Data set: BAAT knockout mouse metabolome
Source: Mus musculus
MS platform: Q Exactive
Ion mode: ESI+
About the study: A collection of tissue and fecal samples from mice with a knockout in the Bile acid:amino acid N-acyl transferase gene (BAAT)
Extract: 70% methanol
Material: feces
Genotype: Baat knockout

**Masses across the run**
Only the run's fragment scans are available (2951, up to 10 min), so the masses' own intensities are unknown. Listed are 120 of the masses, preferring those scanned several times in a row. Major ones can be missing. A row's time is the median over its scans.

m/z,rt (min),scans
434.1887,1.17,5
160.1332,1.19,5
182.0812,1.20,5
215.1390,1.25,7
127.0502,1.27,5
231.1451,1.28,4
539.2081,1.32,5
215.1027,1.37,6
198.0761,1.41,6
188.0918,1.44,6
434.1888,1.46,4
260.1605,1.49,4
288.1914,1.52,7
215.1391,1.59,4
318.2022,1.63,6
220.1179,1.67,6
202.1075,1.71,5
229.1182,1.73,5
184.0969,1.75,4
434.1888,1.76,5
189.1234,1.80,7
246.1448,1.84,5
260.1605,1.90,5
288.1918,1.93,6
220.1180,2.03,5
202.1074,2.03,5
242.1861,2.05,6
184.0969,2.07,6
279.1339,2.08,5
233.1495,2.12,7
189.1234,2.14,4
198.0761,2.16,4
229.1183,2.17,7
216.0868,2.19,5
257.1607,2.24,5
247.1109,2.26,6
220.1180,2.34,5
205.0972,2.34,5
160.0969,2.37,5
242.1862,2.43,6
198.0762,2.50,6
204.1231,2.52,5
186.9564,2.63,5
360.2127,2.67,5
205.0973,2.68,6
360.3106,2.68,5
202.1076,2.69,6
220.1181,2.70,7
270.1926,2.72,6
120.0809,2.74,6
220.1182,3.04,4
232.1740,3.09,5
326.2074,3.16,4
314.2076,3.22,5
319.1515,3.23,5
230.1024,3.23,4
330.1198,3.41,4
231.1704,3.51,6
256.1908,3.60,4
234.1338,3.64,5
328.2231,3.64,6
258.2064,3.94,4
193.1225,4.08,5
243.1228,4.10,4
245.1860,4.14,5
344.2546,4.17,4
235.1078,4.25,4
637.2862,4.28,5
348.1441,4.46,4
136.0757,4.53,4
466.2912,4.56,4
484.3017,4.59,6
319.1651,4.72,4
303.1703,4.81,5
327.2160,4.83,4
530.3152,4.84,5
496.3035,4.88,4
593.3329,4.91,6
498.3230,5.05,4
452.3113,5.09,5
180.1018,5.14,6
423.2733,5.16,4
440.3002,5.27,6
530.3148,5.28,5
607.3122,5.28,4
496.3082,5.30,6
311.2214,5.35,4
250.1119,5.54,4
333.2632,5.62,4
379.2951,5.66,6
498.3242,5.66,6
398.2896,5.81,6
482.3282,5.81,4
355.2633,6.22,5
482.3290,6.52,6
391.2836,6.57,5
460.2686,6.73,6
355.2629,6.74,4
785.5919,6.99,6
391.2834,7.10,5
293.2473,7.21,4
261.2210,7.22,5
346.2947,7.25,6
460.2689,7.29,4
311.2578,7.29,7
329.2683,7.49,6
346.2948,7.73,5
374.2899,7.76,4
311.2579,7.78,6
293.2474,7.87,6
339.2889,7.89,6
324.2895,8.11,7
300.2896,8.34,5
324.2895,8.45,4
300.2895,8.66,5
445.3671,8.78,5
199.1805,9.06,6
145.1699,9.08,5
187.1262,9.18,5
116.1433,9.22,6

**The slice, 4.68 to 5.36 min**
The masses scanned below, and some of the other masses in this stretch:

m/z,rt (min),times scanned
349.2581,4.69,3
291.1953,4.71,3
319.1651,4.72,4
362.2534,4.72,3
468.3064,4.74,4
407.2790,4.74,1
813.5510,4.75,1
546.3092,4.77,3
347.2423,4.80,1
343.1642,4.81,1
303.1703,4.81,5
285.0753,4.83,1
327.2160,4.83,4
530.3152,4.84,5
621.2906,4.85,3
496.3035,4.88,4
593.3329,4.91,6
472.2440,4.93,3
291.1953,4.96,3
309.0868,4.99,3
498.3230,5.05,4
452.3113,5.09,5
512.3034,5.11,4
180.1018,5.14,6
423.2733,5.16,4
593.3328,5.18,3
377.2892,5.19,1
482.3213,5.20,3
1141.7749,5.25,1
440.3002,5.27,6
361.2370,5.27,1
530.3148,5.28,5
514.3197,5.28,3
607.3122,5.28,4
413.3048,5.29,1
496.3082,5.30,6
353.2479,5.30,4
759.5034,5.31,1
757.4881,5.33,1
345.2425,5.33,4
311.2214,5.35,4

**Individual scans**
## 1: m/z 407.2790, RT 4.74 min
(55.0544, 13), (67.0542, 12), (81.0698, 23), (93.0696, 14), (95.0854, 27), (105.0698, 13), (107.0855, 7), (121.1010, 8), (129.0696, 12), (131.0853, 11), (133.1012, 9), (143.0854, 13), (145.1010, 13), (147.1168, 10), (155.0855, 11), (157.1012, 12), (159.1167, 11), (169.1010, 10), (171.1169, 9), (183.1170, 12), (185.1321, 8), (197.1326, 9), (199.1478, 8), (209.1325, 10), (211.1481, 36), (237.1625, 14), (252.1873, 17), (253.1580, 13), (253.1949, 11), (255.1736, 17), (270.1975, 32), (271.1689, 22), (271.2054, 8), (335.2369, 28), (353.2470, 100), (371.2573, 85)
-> Ion C24H39O5+, likely [M+H]+ of C24H38O5; structure open. Confidence 0.80. Likely class: Steroids and steroid derivatives.
Peak formulas, by exact mass:
- 55.0544 = C4H7+
- 67.0542 = C5H7+
- 81.0698 = C6H9+
- 93.0696 = C7H9+
- 95.0854 = C7H11+
- 105.0698 = C8H9+
- 107.0855 = C8H11+
- 129.0696 = C10H9+
- 131.0853 = C10H11+
- 133.1012 = C10H13+
- 143.0854 = C11H11+
- 145.1010 = C11H13+
- 147.1168 = C11H15+
- 155.0855 = C12H11+
- 157.1012 = C12H13+
- 159.1167 = C12H15+
- 169.1010 = C13H13+
- 171.1169 = C13H15+
- 183.1170 = C14H15+
- 185.1321 = C14H17+
- 197.1326 = C15H17+
- 199.1478 = C15H19+
- 209.1325 = C16H17+
- 211.1481 = C16H19+
- 270.1975 = C19H26O+•
- 271.2054 = C19H27O+
- 335.2369 = C24H31O+
- 353.2470 = C24H33O2+ (loss of 3 H2O)
- 371.2573 = C24H35O3+ (loss of 2 H2O)
Chance of each structure for C24H38O5 [M+H]+:
- CC(CCC(=O)O)C1CCC2C3C(=O)C(O)C4CC(O)CCC4(C)C3CCC12C 0.05
- 3alpha,12beta-Dihydroxy-11-oxo-5beta-cholan-24-oic Acid, CC(CCC(=O)O)C1CCC2C3CCC4CC(O)CCC4(C)C3C(=O)C(O)C12C 0.04
- CC(CCC(=O)O)C1CCC2C3C(=O)CC4CC(O)CCC4(C)C3C(O)CC12C 0.03
- CC12CCC(O)CC1C(=O)CC1C2CCC2(C)C(C(CO)CCC(=O)O)CCC12 (in silico) 0.03
- something else 0.85

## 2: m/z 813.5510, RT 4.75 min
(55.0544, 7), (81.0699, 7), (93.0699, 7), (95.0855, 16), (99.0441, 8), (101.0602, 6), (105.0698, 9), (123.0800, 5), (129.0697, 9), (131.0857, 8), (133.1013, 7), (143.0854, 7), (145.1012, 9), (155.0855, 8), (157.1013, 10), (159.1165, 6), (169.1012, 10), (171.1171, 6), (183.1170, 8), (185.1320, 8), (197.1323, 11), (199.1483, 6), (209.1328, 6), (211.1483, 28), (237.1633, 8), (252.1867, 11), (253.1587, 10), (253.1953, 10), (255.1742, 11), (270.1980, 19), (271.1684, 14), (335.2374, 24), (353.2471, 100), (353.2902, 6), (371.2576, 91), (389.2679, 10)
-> Appears at about the same time as scan 1, and together they fit one molecule, C24H38O5, as [M+H]+ there and [2M+H]+ here. The ion is then C48H77O10+.
Peak formulas, by exact mass:
- 55.0544 = C4H7+
- 81.0699 = C6H9+
- 93.0699 = C7H9+
- 95.0855 = C7H11+
- 99.0441 = C5H7O2+
- 101.0602 = C5H9O2+
- 105.0698 = C8H9+
- 123.0800 = C8H11O+
- 129.0697 = C10H9+
- 131.0857 = C10H11+
- 133.1013 = C10H13+
- 143.0854 = C11H11+
- 145.1012 = C11H13+
- 155.0855 = C12H11+
- 157.1013 = C12H13+
- 159.1165 = C12H15+
- 169.1012 = C13H13+
- 171.1171 = C13H15+
- 183.1170 = C14H15+
- 185.1320 = C14H17+
- 197.1323 = C15H17+
- 199.1483 = C15H19+
- 209.1328 = C16H17+
- 211.1483 = C16H19+
- 237.1633 = C18H21+
- 252.1867 = C19H24+•
- 253.1587 = C18H21O+
- 253.1953 = C19H25+
- 255.1742 = C18H23O+
- 270.1980 = C19H26O+•
- 271.1684 = C18H23O2+
- 335.2374 = C24H31O+
- 353.2471 = C24H33O2+
- 371.2576 = C24H35O3+
- 389.2679 = C24H37O4+

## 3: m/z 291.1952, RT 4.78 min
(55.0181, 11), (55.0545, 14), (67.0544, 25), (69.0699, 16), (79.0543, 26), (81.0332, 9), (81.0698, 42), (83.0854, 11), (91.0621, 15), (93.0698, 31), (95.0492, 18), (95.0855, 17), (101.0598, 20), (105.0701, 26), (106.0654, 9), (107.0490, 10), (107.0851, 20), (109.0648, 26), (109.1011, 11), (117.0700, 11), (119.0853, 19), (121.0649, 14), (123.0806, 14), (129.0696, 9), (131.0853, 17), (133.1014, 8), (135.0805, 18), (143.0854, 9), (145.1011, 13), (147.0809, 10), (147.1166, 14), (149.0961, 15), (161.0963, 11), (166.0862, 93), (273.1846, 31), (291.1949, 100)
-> Ion formula C18H27O3+; adduct and structure open. May be an in-source fragment. Confidence 0.97.
Peak formulas, by exact mass:
- 55.0181 = C3H3O+
- 55.0545 = C4H7+
- 67.0544 = C5H7+
- 69.0699 = C5H9+
- 79.0543 = C6H7+
- 81.0332 = C5H5O+
- 81.0698 = C6H9+
- 83.0854 = C6H11+
- 93.0698 = C7H9+
- 95.0492 = C6H7O+
- 95.0855 = C7H11+
- 101.0598 = C5H9O2+
- 105.0701 = C8H9+
- 107.0490 = C7H7O+
- 107.0851 = C8H11+
- 109.0648 = C7H9O+
- 109.1011 = C8H13+
- 117.0700 = C9H9+
- 119.0853 = C9H11+
- 121.0649 = C8H9O+
- 123.0806 = C8H11O+
- 129.0696 = C10H9+
- 131.0853 = C10H11+
- 133.1014 = C10H13+
- 135.0805 = C9H11O+
- 143.0854 = C11H11+
- 145.1011 = C11H13+
- 147.0809 = C10H11O+
- 147.1166 = C11H15+
- 149.0961 = C10H13O+
- 161.0963 = C11H13O+
- 273.1846 = C18H25O2+ (loss of H2O)
- 291.1949 = C18H27O3+ (precursor)

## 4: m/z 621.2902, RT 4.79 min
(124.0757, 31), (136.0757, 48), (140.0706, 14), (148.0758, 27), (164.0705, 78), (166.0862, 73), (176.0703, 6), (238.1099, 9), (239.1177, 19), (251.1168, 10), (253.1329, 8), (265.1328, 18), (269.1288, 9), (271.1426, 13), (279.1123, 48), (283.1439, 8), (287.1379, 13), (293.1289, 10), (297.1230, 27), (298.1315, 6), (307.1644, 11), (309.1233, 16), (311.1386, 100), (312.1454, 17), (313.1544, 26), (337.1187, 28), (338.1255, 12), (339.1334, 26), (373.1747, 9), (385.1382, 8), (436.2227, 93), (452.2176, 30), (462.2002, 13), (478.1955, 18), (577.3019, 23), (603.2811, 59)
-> Ion C33H41N4O8+, likely [M+H]+ of C33H40N4O8; structure open. Confidence 0.71.
Peak formulas, by exact mass:
- 124.0757 = C7H10NO+
- 136.0757 = C8H10NO+
- 140.0706 = C7H10NO2+
- 148.0758 = C9H10NO+
- 164.0705 = C9H10NO2+
- 166.0862 = C9H12NO2+
- 176.0703 = C10H10NO2+
- 239.1177 = C15H15N2O+
- 251.1168 = C16H15N2O+
- 253.1329 = C16H17N2O+
- 265.1328 = C17H17N2O+
- 269.1288 = C16H17N2O2+
- 279.1123 = C17H15N2O2+
- 283.1439 = C17H19N2O2+
- 287.1379 = C16H19N2O3+
- 293.1289 = C18H17N2O2+
- 297.1230 = C17H17N2O3+
- 307.1644 = C16H23N2O4+
- 309.1233 = C18H17N2O3+
- 311.1386 = C18H19N2O3+
- 312.1454 = C18H20N2O3+•
- 313.1544 = C18H21N2O3+
- 337.1187 = C19H17N2O4+
- 338.1255 = C19H18N2O4+•
- 339.1334 = C19H19N2O4+
- 373.1747 = C20H25N2O5+
- 385.1382 = C20H21N2O6+
- 436.2227 = C25H30N3O4+
- 452.2176 = C25H30N3O5+
- 478.1955 = C26H28N3O6+
- 577.3019 = C32H41N4O6+ (loss of CO2)
- 603.2811 = C33H39N4O7+ (loss of H2O)

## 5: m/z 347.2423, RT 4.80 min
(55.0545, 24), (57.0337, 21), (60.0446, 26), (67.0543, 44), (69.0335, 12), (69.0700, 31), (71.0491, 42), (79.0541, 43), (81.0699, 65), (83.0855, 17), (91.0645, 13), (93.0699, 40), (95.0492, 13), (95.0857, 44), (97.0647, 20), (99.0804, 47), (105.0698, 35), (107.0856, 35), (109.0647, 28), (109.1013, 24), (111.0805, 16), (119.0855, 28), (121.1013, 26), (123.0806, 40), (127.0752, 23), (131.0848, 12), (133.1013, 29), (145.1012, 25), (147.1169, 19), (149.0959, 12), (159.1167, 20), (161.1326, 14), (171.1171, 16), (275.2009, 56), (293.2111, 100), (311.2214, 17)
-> Ion C18H35O6+, likely [M+H]+ of C18H34O6; structure open. Confidence 0.94.
Peak formulas, by exact mass:
- 55.0545 = C4H7+
- 57.0337 = C3H5O+
- 67.0543 = C5H7+
- 69.0335 = C4H5O+
- 69.0700 = C5H9+
- 71.0491 = C4H7O+
- 79.0541 = C6H7+
- 81.0699 = C6H9+
- 83.0855 = C6H11+
- 93.0699 = C7H9+
- 95.0492 = C6H7O+
- 95.0857 = C7H11+
- 97.0647 = C6H9O+
- 99.0804 = C6H11O+
- 105.0698 = C8H9+
- 107.0856 = C8H11+
- 109.0647 = C7H9O+
- 109.1013 = C8H13+
- 111.0805 = C7H11O+
- 119.0855 = C9H11+
- 123.0806 = C8H11O+
- 127.0752 = C7H11O2+
- 131.0848 = C10H11+
- 133.1013 = C10H13+
- 145.1012 = C11H13+
- 147.1169 = C11H15+
- 149.0959 = C10H13O+
- 159.1167 = C12H15+
- 161.1326 = C12H17+
- 171.1171 = C13H15+
- 275.2009 = C18H27O2+
- 293.2111 = C18H29O3+ (loss of 3 H2O)
- 311.2214 = C18H31O4+ (loss of 2 H2O)

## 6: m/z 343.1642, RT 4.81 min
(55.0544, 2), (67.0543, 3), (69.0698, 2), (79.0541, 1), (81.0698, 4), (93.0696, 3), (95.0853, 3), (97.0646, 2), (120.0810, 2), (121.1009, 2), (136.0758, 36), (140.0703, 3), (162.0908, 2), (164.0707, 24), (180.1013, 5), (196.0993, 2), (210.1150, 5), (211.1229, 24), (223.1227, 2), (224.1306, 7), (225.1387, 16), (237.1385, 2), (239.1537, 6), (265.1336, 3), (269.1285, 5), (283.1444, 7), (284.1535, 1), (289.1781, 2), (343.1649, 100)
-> Best ion formula, uncertain: C19H23N2O4+. May be an in-source fragment. Confidence 0.87.
Peak formulas, by exact mass:
- 55.0544 = C4H7+
- 67.0543 = C5H7+
- 69.0698 = C5H9+
- 79.0541 = C6H7+
- 81.0698 = C6H9+
- 93.0696 = C7H9+
- 95.0853 = C7H11+
- 97.0646 = C6H9O+
- 120.0810 = C8H10N+
- 136.0758 = C8H10NO+
- 140.0703 = C7H10NO2+
- 162.0908 = C10H12NO+
- 164.0707 = C9H10NO2+
- 180.1013 = C10H14NO2+
- 210.1150 = C14H14N2+•
- 211.1229 = C14H15N2+
- 223.1227 = C15H15N2+
- 224.1306 = C15H16N2+•
- 225.1387 = C15H17N2+
- 237.1385 = C16H17N2+
- 239.1537 = C16H19N2+
- 265.1336 = C17H17N2O+ (loss of C2H6O3)
- 269.1285 = C16H17N2O2+ (loss of C3H6O2)
- 283.1444 = C17H19N2O2+ (loss of C2H4O2)
- 343.1649 = C19H23N2O4+ (precursor)

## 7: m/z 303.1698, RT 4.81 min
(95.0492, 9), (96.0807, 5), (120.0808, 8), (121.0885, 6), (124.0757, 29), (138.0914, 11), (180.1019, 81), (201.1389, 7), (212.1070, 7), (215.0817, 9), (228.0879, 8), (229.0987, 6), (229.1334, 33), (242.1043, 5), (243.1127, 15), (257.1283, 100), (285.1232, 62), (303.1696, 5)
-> Best ion formula, uncertain: C17H23N2O3+. May be an in-source fragment. Confidence 0.75.
Peak formulas, by exact mass:
- 95.0492 = C6H7O+
- 96.0807 = C6H10N+
- 120.0808 = C8H10N+
- 124.0757 = C7H10NO+
- 138.0914 = C8H12NO+
- 180.1019 = C10H14NO2+
- 201.1389 = C13H17N2+
- 212.1070 = C14H14NO+ (loss of C3H9NO2)
- 215.0817 = C12H11N2O2+ (loss of C5H12O)
- 229.1334 = C14H17N2O+ (loss of C3H6O2)
- 243.1127 = C14H15N2O2+ (loss of C3H8O)
- 257.1283 = C15H17N2O2+ (loss of C2H6O)
- 303.1696 = C17H23N2O3+ (precursor)

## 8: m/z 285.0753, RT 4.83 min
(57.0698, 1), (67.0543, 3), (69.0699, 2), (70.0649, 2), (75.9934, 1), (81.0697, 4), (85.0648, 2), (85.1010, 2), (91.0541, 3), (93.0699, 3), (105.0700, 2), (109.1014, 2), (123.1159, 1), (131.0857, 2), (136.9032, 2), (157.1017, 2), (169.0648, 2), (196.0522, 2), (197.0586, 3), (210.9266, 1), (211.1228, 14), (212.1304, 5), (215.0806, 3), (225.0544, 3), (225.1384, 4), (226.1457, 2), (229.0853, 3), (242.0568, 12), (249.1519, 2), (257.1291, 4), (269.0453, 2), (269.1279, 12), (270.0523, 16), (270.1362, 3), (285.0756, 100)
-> Ion formula C16H13O5+; adduct and structure open.

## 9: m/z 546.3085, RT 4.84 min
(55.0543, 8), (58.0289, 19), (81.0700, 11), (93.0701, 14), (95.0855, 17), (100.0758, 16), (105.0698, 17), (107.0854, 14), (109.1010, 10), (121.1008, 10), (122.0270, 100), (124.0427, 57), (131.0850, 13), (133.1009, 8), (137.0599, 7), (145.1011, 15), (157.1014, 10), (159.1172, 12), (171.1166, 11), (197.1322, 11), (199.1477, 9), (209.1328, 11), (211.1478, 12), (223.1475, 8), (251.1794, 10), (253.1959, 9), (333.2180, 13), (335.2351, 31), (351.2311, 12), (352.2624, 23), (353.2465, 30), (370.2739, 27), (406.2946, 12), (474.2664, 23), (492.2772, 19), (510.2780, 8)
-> Best ion formula, uncertain: C27H48NO8S+. Confidence 0.53.
Peak formulas, by exact mass:
- 55.0543 = C4H7+
- 58.0289 = C2H4NO+
- 81.0700 = C6H9+
- 93.0701 = C7H9+
- 95.0855 = C7H11+
- 100.0758 = C5H10NO+
- 105.0698 = C8H9+
- 107.0854 = C8H11+
- 109.1010 = C8H13+
- 122.0270 = C3H8NO2S+
- 124.0427 = C3H10NO2S+
- 131.0850 = C10H11+
- 133.1009 = C10H13+
- 137.0599 = C8H9O2+
- 145.1011 = C11H13+
- 157.1014 = C12H13+
- 159.1172 = C12H15+
- 171.1166 = C13H15+
- 197.1322 = C15H17+
- 199.1477 = C15H19+
- 209.1328 = C16H17+
- 211.1478 = C16H19+
- 223.1475 = C17H19+
- 251.1794 = C19H23+
- 253.1959 = C19H25+
- 351.2311 = C24H31O2+
- 352.2624 = C24H34NO+
- 353.2465 = C24H33O2+
- 370.2739 = C24H36NO2+
- 406.2946 = C24H40NO4+
- 474.2664 = C27H40NO4S+
- 492.2772 = C27H42NO5S+ (loss of 3 H2O)

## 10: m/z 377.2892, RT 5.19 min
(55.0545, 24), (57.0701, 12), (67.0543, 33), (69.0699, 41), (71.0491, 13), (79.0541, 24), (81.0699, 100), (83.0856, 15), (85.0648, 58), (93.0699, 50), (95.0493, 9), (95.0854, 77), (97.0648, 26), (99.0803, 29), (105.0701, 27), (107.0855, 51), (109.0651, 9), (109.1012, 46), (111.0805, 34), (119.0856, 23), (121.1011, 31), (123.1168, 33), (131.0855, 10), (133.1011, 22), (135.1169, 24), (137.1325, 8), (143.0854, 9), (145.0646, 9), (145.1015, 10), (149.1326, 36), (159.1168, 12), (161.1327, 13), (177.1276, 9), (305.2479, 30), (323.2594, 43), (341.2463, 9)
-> Ion formula C20H41O6+; adduct and structure open. Confidence 0.92.
Peak formulas, by exact mass:
- 55.0545 = C4H7+
- 57.0701 = C4H9+
- 67.0543 = C5H7+
- 69.0699 = C5H9+
- 71.0491 = C4H7O+
- 79.0541 = C6H7+
- 81.0699 = C6H9+
- 83.0856 = C6H11+
- 85.0648 = C5H9O+
- 93.0699 = C7H9+
- 95.0493 = C6H7O+
- 95.0854 = C7H11+
- 97.0648 = C6H9O+
- 99.0803 = C6H11O+
- 105.0701 = C8H9+
- 107.0855 = C8H11+
- 109.0651 = C7H9O+
- 109.1012 = C8H13+
- 111.0805 = C7H11O+
- 119.0856 = C9H11+
- 123.1168 = C9H15+
- 131.0855 = C10H11+
- 133.1011 = C10H13+
- 135.1169 = C10H15+
- 137.1325 = C10H17+
- 143.0854 = C11H11+
- 145.0646 = C10H9O+
- 145.1015 = C11H13+
- 149.1326 = C11H17+
- 159.1168 = C12H15+
- 161.1327 = C12H17+
- 177.1276 = C12H17O+
- 305.2479 = C20H33O2+

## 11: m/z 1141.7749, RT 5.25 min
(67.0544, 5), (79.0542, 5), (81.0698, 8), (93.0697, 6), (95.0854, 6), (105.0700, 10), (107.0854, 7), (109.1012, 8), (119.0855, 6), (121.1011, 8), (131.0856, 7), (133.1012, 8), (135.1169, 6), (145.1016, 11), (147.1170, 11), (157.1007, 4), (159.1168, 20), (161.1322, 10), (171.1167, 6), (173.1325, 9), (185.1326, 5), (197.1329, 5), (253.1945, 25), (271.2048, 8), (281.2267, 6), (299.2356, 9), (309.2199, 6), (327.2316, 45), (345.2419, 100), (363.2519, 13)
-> By mass alone: 173.1325 C13H17+, 171.1167 C13H15+, 161.1322 C12H17+, 159.1168 C12H15+, 147.1170 C11H15+, 145.1016 C11H13+, 135.1169 C10H15+, 133.1012 C10H13+, 131.0856 C10H11+, 119.0855 C9H11+, 109.1012 C8H13+, 107.0854 C8H11+, 105.0700 C8H9+, 95.0854 C7H11+, 93.0697 C7H9+, 81.0698 C6H9+, 67.0544 C5H7+.

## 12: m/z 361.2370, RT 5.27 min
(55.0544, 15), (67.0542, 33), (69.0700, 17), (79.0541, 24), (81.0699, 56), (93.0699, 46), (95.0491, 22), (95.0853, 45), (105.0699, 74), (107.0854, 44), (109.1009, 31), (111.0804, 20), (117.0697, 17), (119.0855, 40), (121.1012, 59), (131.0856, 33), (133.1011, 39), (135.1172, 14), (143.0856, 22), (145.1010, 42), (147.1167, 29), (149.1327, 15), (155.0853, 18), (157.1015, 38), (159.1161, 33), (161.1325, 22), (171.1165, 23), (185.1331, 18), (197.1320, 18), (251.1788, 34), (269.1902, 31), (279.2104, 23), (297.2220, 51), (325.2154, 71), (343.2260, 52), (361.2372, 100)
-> Ion formula C22H33O4+; adduct and structure open. Confidence 1.00.
Peak formulas, by exact mass:
- 55.0544 = C4H7+
- 67.0542 = C5H7+
- 69.0700 = C5H9+
- 79.0541 = C6H7+
- 81.0699 = C6H9+
- 93.0699 = C7H9+
- 95.0491 = C6H7O+
- 95.0853 = C7H11+
- 105.0699 = C8H9+
- 107.0854 = C8H11+
- 109.1009 = C8H13+
- 111.0804 = C7H11O+
- 117.0697 = C9H9+
- 119.0855 = C9H11+
- 131.0856 = C10H11+
- 133.1011 = C10H13+
- 135.1172 = C10H15+
- 143.0856 = C11H11+
- 145.1010 = C11H13+
- 147.1167 = C11H15+
- 149.1327 = C11H17+
- 155.0853 = C12H11+
- 157.1015 = C12H13+
- 159.1161 = C12H15+
- 161.1325 = C12H17+
- 171.1165 = C13H15+
- 185.1331 = C14H17+
- 197.1320 = C15H17+
- 251.1788 = C19H23+
- 269.1902 = C19H25O+ (loss of C3H8O3)
- 279.2104 = C21H27+
- 297.2220 = C21H29O+ (loss of CH2O2 + H2O)
- 325.2154 = C22H29O2+ (loss of 2 H2O)
- 343.2260 = C22H31O3+ (loss of H2O)
- 361.2372 = C22H33O4+ (precursor)

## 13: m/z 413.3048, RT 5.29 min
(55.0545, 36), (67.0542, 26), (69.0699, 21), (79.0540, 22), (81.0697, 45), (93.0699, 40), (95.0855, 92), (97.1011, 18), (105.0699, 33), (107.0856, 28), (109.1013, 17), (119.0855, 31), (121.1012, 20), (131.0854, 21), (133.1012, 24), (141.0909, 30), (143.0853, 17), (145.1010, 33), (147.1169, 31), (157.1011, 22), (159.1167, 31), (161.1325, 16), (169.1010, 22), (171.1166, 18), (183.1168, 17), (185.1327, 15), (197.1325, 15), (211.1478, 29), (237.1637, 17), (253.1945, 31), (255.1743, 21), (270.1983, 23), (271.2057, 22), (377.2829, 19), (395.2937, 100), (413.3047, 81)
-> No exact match. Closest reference: 9-acetyl-17-hydroxy-10,14-dimethyl-20-oxahexacyclo[11.9.0.0<2,10>.0<4,9>.0<14, 19>.0<19,21>]docosane, CC(=O)C12CCCCC1CC1C3CC4OC45CC(O)CCC5(C)C3CCC12C ([M+H-H2O]+ 369.2788), shifted by +44.0262 (+C2H4O). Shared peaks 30, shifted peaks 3. That gives C27H41O3+. The scaffold is a hypothesis.
Peak formulas, by exact mass:
- 67.0542 = C5H7+
- 79.0540 = C6H7+
- 81.0697 = C6H9+
- 93.0699 = C7H9+
- 95.0855 = C7H11+
- 105.0699 = C8H9+
- 107.0856 = C8H11+
- 109.1013 = C8H13+
- 119.0855 = C9H11+
- 131.0854 = C10H11+
- 133.1012 = C10H13+
- 143.0853 = C11H11+
- 145.1010 = C11H13+
- 147.1169 = C11H15+
- 157.1011 = C12H13+
- 159.1167 = C12H15+
- 161.1325 = C12H17+
- 169.1010 = C13H13+
- 171.1166 = C13H15+
- 183.1168 = C14H15+
- 185.1327 = C14H17+
- 197.1325 = C15H17+
- 211.1478 = C16H19+
- 255.1743 = C18H23O+
- 271.2057 = C19H27O+
- 377.2829 = C27H37O+ (loss of 2 H2O)
- 395.2937 = C27H39O2+ (loss of H2O)
- 413.3047 = C27H41O3+ (precursor)

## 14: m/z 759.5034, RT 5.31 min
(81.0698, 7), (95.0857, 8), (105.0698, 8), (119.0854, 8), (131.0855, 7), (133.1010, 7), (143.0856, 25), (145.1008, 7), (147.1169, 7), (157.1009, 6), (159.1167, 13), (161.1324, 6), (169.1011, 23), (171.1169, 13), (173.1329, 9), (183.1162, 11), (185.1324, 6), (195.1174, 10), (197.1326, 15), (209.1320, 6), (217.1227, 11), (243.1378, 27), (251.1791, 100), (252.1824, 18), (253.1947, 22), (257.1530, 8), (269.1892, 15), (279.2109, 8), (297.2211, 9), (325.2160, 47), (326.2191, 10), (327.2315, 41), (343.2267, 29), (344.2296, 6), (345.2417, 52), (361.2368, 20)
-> Candidate ion formulas, none certain: C44H71O10+, score 0.77. Top candidate: [M+H]+ of C44H70O10. Assuming C44H71O10+: peaks explained: 361.2368 C22H33O4+, 345.2417 C22H33O3+, 343.2267 C22H31O3+, 327.2315 C22H31O2+, 325.2160 C22H29O2+, 297.2211 C21H29O+, 279.2109 C21H27+, 269.1892 C19H25O+, 257.1530 C17H21O2+, 253.1947 C19H25+, 251.1791 C19H23+, 243.1378 C16H19O2+, 217.1227 C14H17O2+, 209.1320 C16H17+, 197.1326 C15H17+, 195.1174 C15H15+, 185.1324 C14H17+, 183.1162 C14H15+, 173.1329 C13H17+, 171.1169 C13H15+, 169.1011 C13H13+, 161.1324 C12H17+, 159.1167 C12H15+, 157.1009 C12H13+, 147.1169 C11H15+, 145.1008 C11H13+, 143.0856 C11H11+, 133.1010 C10H13+, 131.0855 C10H11+, 119.0854 C9H11+, 105.0698 C8H9+, 95.0857 C7H11+, 81.0698 C6H9+.

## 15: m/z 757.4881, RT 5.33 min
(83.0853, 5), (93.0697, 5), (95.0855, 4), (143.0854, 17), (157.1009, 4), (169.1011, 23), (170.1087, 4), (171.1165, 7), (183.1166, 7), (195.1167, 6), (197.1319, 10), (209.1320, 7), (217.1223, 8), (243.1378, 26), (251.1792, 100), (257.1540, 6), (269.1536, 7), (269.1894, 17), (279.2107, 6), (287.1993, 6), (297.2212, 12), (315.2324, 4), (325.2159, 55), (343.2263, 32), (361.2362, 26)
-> Ion formula C44H69O10+; adduct and structure open. Confidence 0.92.
Peak formulas, by exact mass:
- 83.0853 = C6H11+
- 93.0697 = C7H9+
- 95.0855 = C7H11+
- 143.0854 = C11H11+
- 157.1009 = C12H13+
- 169.1011 = C13H13+
- 171.1165 = C13H15+
- 183.1166 = C14H15+
- 195.1167 = C15H15+
- 197.1319 = C15H17+
- 209.1320 = C16H17+
- 217.1223 = C14H17O2+
- 243.1378 = C16H19O2+
- 251.1792 = C19H23+
- 257.1540 = C17H21O2+
- 269.1536 = C18H21O2+
- 269.1894 = C19H25O+
- 279.2107 = C21H27+
- 287.1993 = C19H27O2+
- 297.2212 = C21H29O+
- 315.2324 = C21H31O2+
- 325.2159 = C22H29O2+
- 343.2263 = C22H31O3+
- 361.2362 = C22H33O4+
Chance of each structure for C22H34O5 [2M+H]+:
- CC(C(=O)O)C1CCC2C3C(O)CC4CC(O)CCC4(C)C3CC(=O)C12C 0.14
- CC(C(=O)O)C1CCC2C3C(=O)CC4CC(O)CCC4(C)C3C(O)CC12C 0.03
- something else 0.83

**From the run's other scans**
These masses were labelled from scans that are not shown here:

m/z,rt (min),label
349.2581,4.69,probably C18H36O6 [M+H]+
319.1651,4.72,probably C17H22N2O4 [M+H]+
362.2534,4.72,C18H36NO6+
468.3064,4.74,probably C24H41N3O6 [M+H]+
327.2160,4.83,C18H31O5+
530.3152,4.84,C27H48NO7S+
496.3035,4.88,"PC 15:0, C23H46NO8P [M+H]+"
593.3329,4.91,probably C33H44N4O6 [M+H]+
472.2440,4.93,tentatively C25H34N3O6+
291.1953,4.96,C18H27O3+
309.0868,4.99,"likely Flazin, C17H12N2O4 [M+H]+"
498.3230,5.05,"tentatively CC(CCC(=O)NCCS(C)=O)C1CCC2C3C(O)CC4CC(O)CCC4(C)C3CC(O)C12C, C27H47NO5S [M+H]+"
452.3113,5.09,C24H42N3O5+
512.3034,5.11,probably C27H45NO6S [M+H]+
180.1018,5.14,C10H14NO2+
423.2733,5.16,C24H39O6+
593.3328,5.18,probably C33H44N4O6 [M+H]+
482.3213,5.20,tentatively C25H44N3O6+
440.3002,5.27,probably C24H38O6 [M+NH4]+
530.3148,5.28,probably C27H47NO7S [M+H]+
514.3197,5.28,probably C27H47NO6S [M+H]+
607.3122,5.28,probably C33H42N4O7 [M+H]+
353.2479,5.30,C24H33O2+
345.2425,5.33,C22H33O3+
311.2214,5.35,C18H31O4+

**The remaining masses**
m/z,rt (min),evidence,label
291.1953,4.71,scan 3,C18H27O3+
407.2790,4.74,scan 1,probably C24H38O5 [M+H]+
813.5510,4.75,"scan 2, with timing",probably [2M+H]+ of the molecule that gives 407.2790 (C24H38O5)
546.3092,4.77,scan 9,tentatively C27H48NO8S+
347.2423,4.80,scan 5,probably C18H34O6 [M+H]+
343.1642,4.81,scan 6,tentatively C19H23N2O4+
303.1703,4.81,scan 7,tentatively C17H23N2O3+
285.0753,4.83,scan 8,probably C16H13O5+
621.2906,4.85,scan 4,probably C33H40N4O8 [M+H]+
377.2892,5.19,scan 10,C20H41O6+
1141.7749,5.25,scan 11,not assigned
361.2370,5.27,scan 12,C22H33O4+
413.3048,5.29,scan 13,C27H41O3+
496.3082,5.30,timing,probably [M+H-H2O]+ of the molecule that gives 514.3197 (C27H47NO6S)
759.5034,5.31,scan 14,not assigned
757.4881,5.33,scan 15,C44H69O10+

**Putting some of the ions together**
- At 4.74 min, 2 masses probably come from one molecule, C24H38O5: 407.2790 [M+H]+ and 813.5510 [2M+H]+.
- At 5.28 min, 2 masses probably come from one molecule, C27H47NO6S: 514.3197 [M+H]+ and 496.3082 [M+H-H2O]+.